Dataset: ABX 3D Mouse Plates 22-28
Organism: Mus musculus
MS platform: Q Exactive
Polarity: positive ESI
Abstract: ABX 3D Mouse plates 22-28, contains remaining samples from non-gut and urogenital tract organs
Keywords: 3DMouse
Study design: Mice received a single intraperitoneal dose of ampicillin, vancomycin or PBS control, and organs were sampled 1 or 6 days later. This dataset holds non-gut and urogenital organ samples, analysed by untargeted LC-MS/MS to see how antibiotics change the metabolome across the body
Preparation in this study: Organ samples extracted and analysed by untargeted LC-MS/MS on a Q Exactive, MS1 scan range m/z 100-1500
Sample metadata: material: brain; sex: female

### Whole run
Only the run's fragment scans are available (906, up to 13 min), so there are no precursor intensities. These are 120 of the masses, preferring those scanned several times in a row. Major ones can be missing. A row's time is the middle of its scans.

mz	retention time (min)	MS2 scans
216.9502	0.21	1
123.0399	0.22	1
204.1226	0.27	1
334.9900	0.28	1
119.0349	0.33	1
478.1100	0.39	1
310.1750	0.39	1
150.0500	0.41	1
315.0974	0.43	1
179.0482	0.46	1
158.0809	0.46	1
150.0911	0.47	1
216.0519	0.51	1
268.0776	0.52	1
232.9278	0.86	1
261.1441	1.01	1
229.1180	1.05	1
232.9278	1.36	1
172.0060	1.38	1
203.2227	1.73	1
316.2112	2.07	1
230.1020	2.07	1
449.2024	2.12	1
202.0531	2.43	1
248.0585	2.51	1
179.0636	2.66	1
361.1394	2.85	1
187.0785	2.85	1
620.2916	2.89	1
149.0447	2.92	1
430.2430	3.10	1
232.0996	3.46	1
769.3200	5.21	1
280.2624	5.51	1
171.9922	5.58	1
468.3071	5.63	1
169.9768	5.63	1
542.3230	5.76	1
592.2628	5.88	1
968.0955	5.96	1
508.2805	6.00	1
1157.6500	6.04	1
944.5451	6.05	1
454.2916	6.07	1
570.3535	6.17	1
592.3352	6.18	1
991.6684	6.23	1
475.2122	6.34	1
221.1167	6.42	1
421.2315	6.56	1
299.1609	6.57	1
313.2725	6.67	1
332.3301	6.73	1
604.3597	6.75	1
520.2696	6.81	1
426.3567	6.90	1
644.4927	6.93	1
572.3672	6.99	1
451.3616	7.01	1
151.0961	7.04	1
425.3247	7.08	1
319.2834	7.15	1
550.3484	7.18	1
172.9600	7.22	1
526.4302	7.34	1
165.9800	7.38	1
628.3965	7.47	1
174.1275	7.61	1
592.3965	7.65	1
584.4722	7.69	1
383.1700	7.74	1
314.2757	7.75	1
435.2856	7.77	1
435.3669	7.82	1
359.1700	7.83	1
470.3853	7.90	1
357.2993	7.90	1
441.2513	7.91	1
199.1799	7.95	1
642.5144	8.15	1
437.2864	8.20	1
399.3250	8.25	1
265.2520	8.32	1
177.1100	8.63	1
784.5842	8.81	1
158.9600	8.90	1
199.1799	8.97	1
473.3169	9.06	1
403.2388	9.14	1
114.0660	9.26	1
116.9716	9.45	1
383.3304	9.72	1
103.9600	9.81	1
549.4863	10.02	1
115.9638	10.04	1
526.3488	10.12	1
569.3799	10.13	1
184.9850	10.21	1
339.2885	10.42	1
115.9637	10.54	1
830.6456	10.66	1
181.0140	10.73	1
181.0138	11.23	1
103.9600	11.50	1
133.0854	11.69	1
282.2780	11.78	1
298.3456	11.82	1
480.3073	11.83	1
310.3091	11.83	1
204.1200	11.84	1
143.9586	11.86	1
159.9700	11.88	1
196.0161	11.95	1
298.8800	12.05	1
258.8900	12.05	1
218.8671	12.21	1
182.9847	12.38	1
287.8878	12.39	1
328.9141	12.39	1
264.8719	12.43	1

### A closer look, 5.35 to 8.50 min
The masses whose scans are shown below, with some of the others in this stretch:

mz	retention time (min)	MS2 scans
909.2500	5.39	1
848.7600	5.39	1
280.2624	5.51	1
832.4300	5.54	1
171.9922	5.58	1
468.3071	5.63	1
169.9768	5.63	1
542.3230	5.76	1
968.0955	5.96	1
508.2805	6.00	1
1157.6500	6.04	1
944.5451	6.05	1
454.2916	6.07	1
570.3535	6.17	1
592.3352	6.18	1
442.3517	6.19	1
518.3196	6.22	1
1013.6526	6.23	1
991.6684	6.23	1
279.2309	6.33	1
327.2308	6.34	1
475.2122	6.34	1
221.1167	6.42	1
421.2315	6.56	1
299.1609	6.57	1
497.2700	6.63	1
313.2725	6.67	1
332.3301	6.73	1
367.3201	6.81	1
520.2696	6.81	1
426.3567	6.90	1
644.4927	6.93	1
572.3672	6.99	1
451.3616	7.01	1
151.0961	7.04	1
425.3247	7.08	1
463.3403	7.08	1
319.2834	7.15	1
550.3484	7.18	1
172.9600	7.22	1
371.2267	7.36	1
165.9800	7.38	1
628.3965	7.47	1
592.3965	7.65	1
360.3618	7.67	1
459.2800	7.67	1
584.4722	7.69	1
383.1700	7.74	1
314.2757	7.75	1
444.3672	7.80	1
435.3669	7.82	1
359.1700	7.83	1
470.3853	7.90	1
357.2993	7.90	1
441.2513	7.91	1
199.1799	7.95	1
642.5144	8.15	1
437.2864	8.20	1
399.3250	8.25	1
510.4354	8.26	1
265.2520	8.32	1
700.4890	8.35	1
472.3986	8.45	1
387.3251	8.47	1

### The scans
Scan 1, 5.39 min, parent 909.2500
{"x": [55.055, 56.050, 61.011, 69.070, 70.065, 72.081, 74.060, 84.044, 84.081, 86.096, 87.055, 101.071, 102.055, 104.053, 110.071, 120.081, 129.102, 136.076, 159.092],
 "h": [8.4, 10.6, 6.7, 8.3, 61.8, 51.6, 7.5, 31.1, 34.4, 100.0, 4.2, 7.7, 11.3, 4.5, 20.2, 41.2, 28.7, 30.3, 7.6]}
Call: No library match. No confident formula. Low-mass fragments fit 159.092 C10H11N2+, 136.076 C8H10NO+, 129.102 C6H13N2O+, 120.081 C8H10N+, 110.071 C5H8N3+, 102.055 C4H8NO2+, 101.071 C4H9N2O+, 86.096 C5H12N+, 84.081 C5H10N+, 84.044 C4H6NO+, 74.060 C3H8NO+, 72.081 C4H10N+, 70.065 C4H8N+, 69.070 C5H9+, 56.050 C3H6N+, 55.055 C4H7+. Possible markers: 136.076 (tyrosine immonium), 120.081 (phenylalanine immonium), 110.071 (histidine immonium).

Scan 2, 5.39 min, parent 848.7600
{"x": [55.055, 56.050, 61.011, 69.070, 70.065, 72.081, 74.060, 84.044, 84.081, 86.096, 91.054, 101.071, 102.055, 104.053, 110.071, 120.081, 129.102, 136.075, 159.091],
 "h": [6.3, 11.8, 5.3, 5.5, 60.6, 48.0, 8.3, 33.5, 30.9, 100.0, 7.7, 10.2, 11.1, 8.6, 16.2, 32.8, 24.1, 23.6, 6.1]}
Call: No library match. No confident formula. Low-mass fragments fit 159.091 C10H11N2+, 136.075 C8H10NO+, 129.102 C6H13N2O+, 120.081 C8H10N+, 110.071 C5H8N3+, 102.055 C4H8NO2+, 101.071 C4H9N2O+, 91.054 C7H7+, 86.096 C5H12N+, 84.081 C5H10N+, 84.044 C4H6NO+, 74.060 C3H8NO+, 72.081 C4H10N+, 70.065 C4H8N+, 69.070 C5H9+, 56.050 C3H6N+, 55.055 C4H7+. Possible markers: 136.075 (tyrosine immonium), 120.081 (phenylalanine immonium), 110.071 (histidine immonium).

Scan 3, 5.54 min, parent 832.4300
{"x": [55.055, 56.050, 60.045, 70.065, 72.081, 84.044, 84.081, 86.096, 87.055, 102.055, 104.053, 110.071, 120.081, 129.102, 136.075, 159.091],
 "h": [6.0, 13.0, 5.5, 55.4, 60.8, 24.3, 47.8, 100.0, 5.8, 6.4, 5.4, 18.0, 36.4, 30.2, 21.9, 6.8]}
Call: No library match. No confident formula. Low-mass fragments fit 159.091 C10H11N2+, 136.075 C8H10NO+, 129.102 C6H13N2O+, 120.081 C8H10N+, 110.071 C5H8N3+, 102.055 C4H8NO2+, 87.055 C3H7N2O+, 86.096 C5H12N+, 84.081 C5H10N+, 84.044 C4H6NO+, 72.081 C4H10N+, 70.065 C4H8N+, 60.045 C2H6NO+, 56.050 C3H6N+, 55.055 C4H7+. Possible markers: 136.075 (tyrosine immonium), 120.081 (phenylalanine immonium), 110.071 (histidine immonium).

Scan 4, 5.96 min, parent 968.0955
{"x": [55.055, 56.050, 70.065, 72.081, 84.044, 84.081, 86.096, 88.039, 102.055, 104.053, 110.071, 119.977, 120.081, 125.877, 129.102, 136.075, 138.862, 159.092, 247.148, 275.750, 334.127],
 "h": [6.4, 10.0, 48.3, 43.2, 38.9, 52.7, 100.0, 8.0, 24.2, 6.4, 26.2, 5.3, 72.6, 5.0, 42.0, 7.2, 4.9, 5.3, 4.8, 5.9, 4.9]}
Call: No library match. No confident formula. Low-mass fragments fit 159.092 C10H11N2+, 136.075 C8H10NO+, 129.102 C6H13N2O+, 120.081 C8H10N+, 110.071 C5H8N3+, 102.055 C4H8NO2+, 88.039 C3H6NO2+, 86.096 C5H12N+, 84.081 C5H10N+, 84.044 C4H6NO+, 72.081 C4H10N+, 70.065 C4H8N+, 56.050 C3H6N+, 55.055 C4H7+. Possible markers: 120.081 (phenylalanine immonium), 110.071 (histidine immonium), 86.096 (leucine or isoleucine immonium).

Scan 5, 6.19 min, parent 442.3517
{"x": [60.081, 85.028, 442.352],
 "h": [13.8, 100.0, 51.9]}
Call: CAR 18:1;O, C25H47NO5, [M+H]+; acylcarnitine by its class-specific fragments.
Fragment ions: 442.352: precursor; 85.028: C4H5O2+; 60.081: C3H10N+

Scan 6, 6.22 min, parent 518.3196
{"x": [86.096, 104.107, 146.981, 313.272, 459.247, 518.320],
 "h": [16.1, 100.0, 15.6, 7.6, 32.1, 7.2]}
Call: LPC 16:0, C24H50NO7P, [M+Na]+ (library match). Branching and the place of the chain on the backbone are not determined.
Fragment ions: 518.320: precursor; 459.247: C21H41NaO7P+ (C3H9N lost); 313.272: C19H37O3+; 146.981: C2H5NaO4P+; 104.107: C5H14NO+; 86.096: C5H12N+

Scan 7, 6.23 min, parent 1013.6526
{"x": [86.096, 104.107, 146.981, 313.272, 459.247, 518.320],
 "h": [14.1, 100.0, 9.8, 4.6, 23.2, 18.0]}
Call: Elutes with scan 6, and together they fit one molecule, C24H50NO7P, as [M+Na]+ there and [2M+Na]+ here. The ion is then C48H100N2NaO14P2+.
Fragment ions: 518.320: C24H50NNaO7P+; 313.272: C19H37O3+; 146.981: C2H5NaO4P+; 104.107: C5H14NO+; 86.096: C5H12N+

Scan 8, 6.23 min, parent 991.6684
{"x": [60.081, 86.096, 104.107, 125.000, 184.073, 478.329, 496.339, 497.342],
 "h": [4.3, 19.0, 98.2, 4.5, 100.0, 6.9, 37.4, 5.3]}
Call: Appears at about the same time as scan 6, and the two masses fit one molecule, C24H50NO7P, as [M+Na]+ there and [2M+H]+ here. So this ion is probably C48H101N2O14P2+.
Fragment ions: 496.339: C24H51NO7P+; 478.329: C24H49NO6P+; 184.073: C5H15NO4P+; 125.000: C2H6O4P+; 104.107: C5H14NO+; 86.096: C5H12N+; 60.081: C3H10N+

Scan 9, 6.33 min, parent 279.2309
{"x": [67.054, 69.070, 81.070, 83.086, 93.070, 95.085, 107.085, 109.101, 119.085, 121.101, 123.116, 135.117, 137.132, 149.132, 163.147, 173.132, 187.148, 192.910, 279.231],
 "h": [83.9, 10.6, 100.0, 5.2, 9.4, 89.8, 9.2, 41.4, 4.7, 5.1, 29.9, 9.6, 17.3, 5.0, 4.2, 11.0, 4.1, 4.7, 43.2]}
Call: Ion formula C18H31O2+; adduct and structure open. (p = 1.00). Likely class: Fatty Acyls.
Fragment ions: 279.231: precursor; 163.147: C12H19+; 149.132: C11H17+; 137.132: C10H17+; 135.117: C10H15+; 123.116: C9H15+; 121.101: C9H13+; 119.085: C9H11+; 109.101: C8H13+; 107.085: C8H11+; 95.085: C7H11+; 93.070: C7H9+; 83.086: C6H11+; 81.070: C6H9+; 69.070: C5H9+; 67.054: C5H7+

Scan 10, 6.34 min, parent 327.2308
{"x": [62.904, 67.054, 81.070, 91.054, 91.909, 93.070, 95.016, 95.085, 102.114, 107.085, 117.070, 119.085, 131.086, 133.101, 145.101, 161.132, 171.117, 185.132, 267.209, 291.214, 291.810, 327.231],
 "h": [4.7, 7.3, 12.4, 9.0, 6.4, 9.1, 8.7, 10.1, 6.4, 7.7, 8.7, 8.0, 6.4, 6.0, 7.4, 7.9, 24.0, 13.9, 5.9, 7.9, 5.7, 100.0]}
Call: Ion formula C22H31O2+; adduct and structure open. (p = 0.99).
Fragment ions: 327.231: precursor; 185.132: C14H17+; 171.117: C13H15+; 161.132: C12H17+; 145.101: C11H13+; 133.101: C10H13+; 131.086: C10H11+; 119.085: C9H11+; 117.070: C9H9+; 107.085: C8H11+; 95.085: C7H11+; 93.070: C7H9+; 91.054: C7H7+; 81.070: C6H9+; 67.054: C5H7+
Possible structures (probability): C#CC1(OC(C)=O)CCC2C3CCC4=CCCCC4C3CCC21C as [M+H]+ 11%; Metenolone acetate, CC(=O)OC1CCC2C3CCC4CC(=O)C=C(C)C4(C)C3CCC12C as [M+H-H2O]+ 4%; Anordiol, C#CC1(O)CC2CCC3C(CCC4(C)C3CCC4(O)C#C)C2(C)C1 as [M+H]+ 3%; Zooxanthellactone, CCC=CCC=CCC=CCC=CCC=CC=CC1CCC(=O)O1 as [M+H]+ 3%; none of these 79%

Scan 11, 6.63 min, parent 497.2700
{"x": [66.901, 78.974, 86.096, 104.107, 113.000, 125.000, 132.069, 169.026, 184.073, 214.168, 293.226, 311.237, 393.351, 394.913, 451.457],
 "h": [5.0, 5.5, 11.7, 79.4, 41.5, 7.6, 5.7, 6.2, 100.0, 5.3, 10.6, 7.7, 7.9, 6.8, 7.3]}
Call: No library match. No confident formula. Low-mass fragments fit 104.107 C5H14NO+, 86.096 C5H12N+. Possible markers: 104.107 (choline).

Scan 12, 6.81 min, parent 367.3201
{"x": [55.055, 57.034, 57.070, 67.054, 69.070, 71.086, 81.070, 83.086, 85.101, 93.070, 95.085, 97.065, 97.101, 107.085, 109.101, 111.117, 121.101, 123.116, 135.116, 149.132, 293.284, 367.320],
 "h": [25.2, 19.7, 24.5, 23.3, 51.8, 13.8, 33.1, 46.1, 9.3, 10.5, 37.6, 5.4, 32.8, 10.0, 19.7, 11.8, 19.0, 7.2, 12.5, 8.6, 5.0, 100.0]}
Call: Ion formula C23H43O3+; adduct and structure open. (p = 1.00). Likely class: Glycerolipids.
Fragment ions: 367.320: precursor; 293.284: C20H37O+ (C3H6O2 lost); 149.132: C11H17+; 135.116: C10H15+; 123.116: C9H15+; 121.101: C9H13+; 111.117: C8H15+; 109.101: C8H13+; 107.085: C8H11+; 97.101: C7H13+; 97.065: C6H9O+; 95.085: C7H11+; 93.070: C7H9+; 85.101: C6H13+; 83.086: C6H11+; 81.070: C6H9+; 71.086: C5H11+; 69.070: C5H9+; 67.054: C5H7+; 57.070: C4H9+; 57.034: C3H5O+; 55.055: C4H7+

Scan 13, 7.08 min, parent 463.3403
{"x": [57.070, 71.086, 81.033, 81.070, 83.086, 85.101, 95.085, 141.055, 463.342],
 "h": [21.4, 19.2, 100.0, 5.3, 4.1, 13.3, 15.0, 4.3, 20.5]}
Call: Best ion formula, uncertain: C28H47O5+. Possibly formed in the source. (p = 0.71).
Fragment ions: 463.342: precursor; 141.055: C7H9O3+; 95.085: C7H11+; 85.101: C6H13+; 83.086: C6H11+; 81.070: C6H9+; 81.033: C5H5O+; 71.086: C5H11+; 57.070: C4H9+

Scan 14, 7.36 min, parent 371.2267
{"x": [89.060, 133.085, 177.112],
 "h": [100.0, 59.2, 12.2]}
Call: Ion formula C16H35O9+; adduct and structure open. (p = 0.99).
Fragment ions: 177.112: C8H17O4+; 133.085: C6H13O3+; 89.060: C4H9O2+

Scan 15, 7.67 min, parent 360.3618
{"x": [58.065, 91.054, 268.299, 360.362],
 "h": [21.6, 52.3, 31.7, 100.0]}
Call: Ion formula C25H46N+; adduct and structure open. (p = 1.00).
Fragment ions: 360.362: precursor; 268.299: C18H38N+ (C7H8 lost); 91.054: C7H7+; 58.065: C3H8N+

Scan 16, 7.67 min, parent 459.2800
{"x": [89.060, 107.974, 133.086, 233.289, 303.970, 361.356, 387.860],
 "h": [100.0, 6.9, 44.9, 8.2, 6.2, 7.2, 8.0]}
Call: [M+H]+ of C20H42O11, probably decaethylene glycol, OCCOCCOCCOCCOCCOCCOCCOCCOCCOCCO. (p = 0.75).
Fragment ions: 133.086: C6H13O3+ (piece *CCOCCOCCO); 89.060: C4H9O2+ (piece *CCOCCO)
Possible structures for C20H42O11 [M+H]+ (probability): decaethylene glycol, OCCOCCOCCOCCOCCOCCOCCOCCOCCOCCO 75%; none of these 25%

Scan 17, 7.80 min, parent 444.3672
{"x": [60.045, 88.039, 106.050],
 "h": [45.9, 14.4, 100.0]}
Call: C25H50NO5+ fits the precursor's mass; [M+H]+ of C25H49NO5. Structure not assigned.
Fragment ions: 106.050: C3H8NO3+; 88.039: C3H6NO2+; 60.045: C2H6NO+

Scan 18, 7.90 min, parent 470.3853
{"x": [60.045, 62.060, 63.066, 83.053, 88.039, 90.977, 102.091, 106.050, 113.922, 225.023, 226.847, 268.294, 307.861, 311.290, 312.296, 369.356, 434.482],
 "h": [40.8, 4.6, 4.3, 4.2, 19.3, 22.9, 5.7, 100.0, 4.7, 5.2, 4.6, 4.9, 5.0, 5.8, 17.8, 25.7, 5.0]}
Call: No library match. No confident formula. Low-mass fragments fit 106.050 C3H8NO3+, 102.091 C5H12NO+, 88.039 C3H6NO2+, 60.045 C2H6NO+.

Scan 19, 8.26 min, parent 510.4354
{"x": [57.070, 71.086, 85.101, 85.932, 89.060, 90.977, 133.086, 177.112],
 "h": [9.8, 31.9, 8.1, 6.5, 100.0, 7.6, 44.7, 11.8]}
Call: [M+NH4]+ of C27H56O7; a weak lead is CCCCCCCCCCCCCCCOCCOCCOCCOCCOCCOCCO or something close to it. (p = 0.65). Likely class: Organooxygen compounds.
Fragment ions: 85.101: C6H13+; 71.086: C5H11+; 57.070: C4H9+

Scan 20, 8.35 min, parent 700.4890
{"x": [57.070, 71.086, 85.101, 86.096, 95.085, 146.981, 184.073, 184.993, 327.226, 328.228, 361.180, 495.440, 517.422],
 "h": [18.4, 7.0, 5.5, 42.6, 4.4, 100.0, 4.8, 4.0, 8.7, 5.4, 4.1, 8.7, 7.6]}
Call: [M+Na]+ of PC 28:0, C36H72NO8P. (p = 0.93).
Fragment ions: 517.422: C31H58NaO4+; 495.440: C31H59O4+; 146.981: C2H5NaO4P+; 95.085: C7H11+; 86.096: C5H12N+; 85.101: C6H13+; 71.086: C5H11+; 57.070: C4H9+

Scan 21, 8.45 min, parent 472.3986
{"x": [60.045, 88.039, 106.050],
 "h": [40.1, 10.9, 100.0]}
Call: Likely formula C27H53NO5 ([M+H]+, ion C27H54NO5+). (p = 0.99).
Fragment ions: 106.050: C3H8NO3+; 88.039: C3H6NO2+; 60.045: C2H6NO+
Possible structures for C27H53NO5 [M+H]+ (probability): CCCCCCCCCCCCCCCCCCCCCCC(O)C(=O)NC(CO)C(=O)O (in silico) 10%; CCCCCCCCCCCCCCCCCCCCCC(O)CC(=O)NC(CO)C(=O)O (in silico) 7%; none of these 83%

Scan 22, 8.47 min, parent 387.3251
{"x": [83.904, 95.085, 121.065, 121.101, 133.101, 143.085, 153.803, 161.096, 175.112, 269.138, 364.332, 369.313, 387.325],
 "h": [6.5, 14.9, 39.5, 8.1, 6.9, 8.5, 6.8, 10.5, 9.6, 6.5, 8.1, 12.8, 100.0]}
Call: Best ion formula, uncertain: C26H43O2+. (p = 0.71).
Fragment ions: 387.325: precursor; 175.112: C12H15O+; 161.096: C11H13O+; 143.085: C11H11+; 133.101: C10H13+; 121.101: C9H13+; 121.065: C8H9O+; 95.085: C7H11+
Possible structures for C26H42O2 [M+H]+ (probability): CC(C)CCCCC1CCC2C3C(=O)C=C4CC(O)CCC4(C)C3CCC12C 50%; 1-Phenyl-1,3-eicosanedione, CCCCCCCCCCCCCCCCCC(=O)CC(=O)c1ccccc1 3%; none of these 47%

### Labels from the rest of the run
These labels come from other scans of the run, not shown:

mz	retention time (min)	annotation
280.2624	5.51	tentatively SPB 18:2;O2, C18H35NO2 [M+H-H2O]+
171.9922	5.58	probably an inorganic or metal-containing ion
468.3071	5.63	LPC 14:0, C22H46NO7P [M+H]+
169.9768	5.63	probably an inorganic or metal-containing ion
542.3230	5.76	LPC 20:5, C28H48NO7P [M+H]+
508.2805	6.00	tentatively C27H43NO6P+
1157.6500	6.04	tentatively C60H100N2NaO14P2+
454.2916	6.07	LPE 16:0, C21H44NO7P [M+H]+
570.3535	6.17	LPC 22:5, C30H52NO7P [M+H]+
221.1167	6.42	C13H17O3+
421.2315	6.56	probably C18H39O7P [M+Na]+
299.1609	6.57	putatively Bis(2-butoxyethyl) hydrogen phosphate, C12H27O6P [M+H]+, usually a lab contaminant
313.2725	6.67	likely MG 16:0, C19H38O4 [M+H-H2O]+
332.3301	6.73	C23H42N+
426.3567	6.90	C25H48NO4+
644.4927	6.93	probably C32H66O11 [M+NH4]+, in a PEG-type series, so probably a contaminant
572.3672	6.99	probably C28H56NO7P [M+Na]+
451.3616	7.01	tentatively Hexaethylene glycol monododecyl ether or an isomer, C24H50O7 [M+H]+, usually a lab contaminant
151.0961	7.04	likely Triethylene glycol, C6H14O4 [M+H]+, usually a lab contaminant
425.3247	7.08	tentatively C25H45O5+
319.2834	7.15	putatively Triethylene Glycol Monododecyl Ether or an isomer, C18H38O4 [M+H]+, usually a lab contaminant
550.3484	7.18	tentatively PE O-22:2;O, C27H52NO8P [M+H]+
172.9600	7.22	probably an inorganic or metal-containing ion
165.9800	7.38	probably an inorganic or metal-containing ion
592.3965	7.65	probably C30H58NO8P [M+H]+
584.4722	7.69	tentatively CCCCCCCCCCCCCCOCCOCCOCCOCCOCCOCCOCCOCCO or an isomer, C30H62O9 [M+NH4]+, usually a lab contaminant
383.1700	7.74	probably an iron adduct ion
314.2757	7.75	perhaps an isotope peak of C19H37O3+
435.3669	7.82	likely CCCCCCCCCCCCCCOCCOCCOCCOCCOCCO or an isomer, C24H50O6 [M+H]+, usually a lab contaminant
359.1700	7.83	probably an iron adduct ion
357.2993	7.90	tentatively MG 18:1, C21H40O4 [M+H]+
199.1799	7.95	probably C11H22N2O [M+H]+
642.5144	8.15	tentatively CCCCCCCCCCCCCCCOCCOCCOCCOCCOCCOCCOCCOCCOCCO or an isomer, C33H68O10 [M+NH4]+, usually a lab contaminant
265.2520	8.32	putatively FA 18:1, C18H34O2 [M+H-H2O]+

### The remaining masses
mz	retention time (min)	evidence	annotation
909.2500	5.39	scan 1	unassigned
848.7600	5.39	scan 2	unassigned
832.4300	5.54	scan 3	unassigned
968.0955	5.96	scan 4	unassigned
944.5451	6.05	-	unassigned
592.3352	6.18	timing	probably [M+Na]+ of the molecule that gives 570.3535 (LPC 22:5)
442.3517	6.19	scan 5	CAR 18:1;O, C25H47NO5 [M+H]+
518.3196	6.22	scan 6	putatively LPC 16:0, C24H50NO7P [M+Na]+
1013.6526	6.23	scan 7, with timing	probably [2M+Na]+ of the molecule that gives 518.3196 (putatively LPC 16:0)
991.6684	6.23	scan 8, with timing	probably [2M+H]+ of the molecule that gives 518.3196 (putatively LPC 16:0)
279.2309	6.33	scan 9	C18H31O2+
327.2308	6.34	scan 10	C22H31O2+
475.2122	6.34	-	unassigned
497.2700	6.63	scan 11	unassigned
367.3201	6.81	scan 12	C23H43O3+
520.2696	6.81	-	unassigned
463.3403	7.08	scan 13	tentatively C28H47O5+
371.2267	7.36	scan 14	C16H35O9+
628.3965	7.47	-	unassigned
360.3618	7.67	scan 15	C25H46N+
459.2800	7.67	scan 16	likely decaethylene glycol, C20H42O11 [M+H]+, usually a lab contaminant
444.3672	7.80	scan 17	probably C25H49NO5 [M+H]+
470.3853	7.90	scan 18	unassigned
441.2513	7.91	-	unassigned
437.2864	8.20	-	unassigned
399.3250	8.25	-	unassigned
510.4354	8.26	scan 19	tentatively CCCCCCCCCCCCCCCOCCOCCOCCOCCOCCOCCO or an isomer, C27H56O7 [M+NH4]+, usually a lab contaminant
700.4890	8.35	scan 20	PC 28:0, C36H72NO8P [M+Na]+
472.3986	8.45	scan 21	probably C27H53NO5 [M+H]+
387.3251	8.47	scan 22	tentatively C26H43O2+

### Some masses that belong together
- At 6.17 min, 2 masses probably come from one molecule, LPC 22:5 (C30H52NO7P): 570.3535 [M+H]+ and 592.3352 [M+Na]+.
- At 6.22 min, 3 masses probably come from one molecule, putatively LPC 16:0 (C24H50NO7P): 518.3196 [M+Na]+, 991.6684 [2M+H]+ and 1013.6526 [2M+Na]+.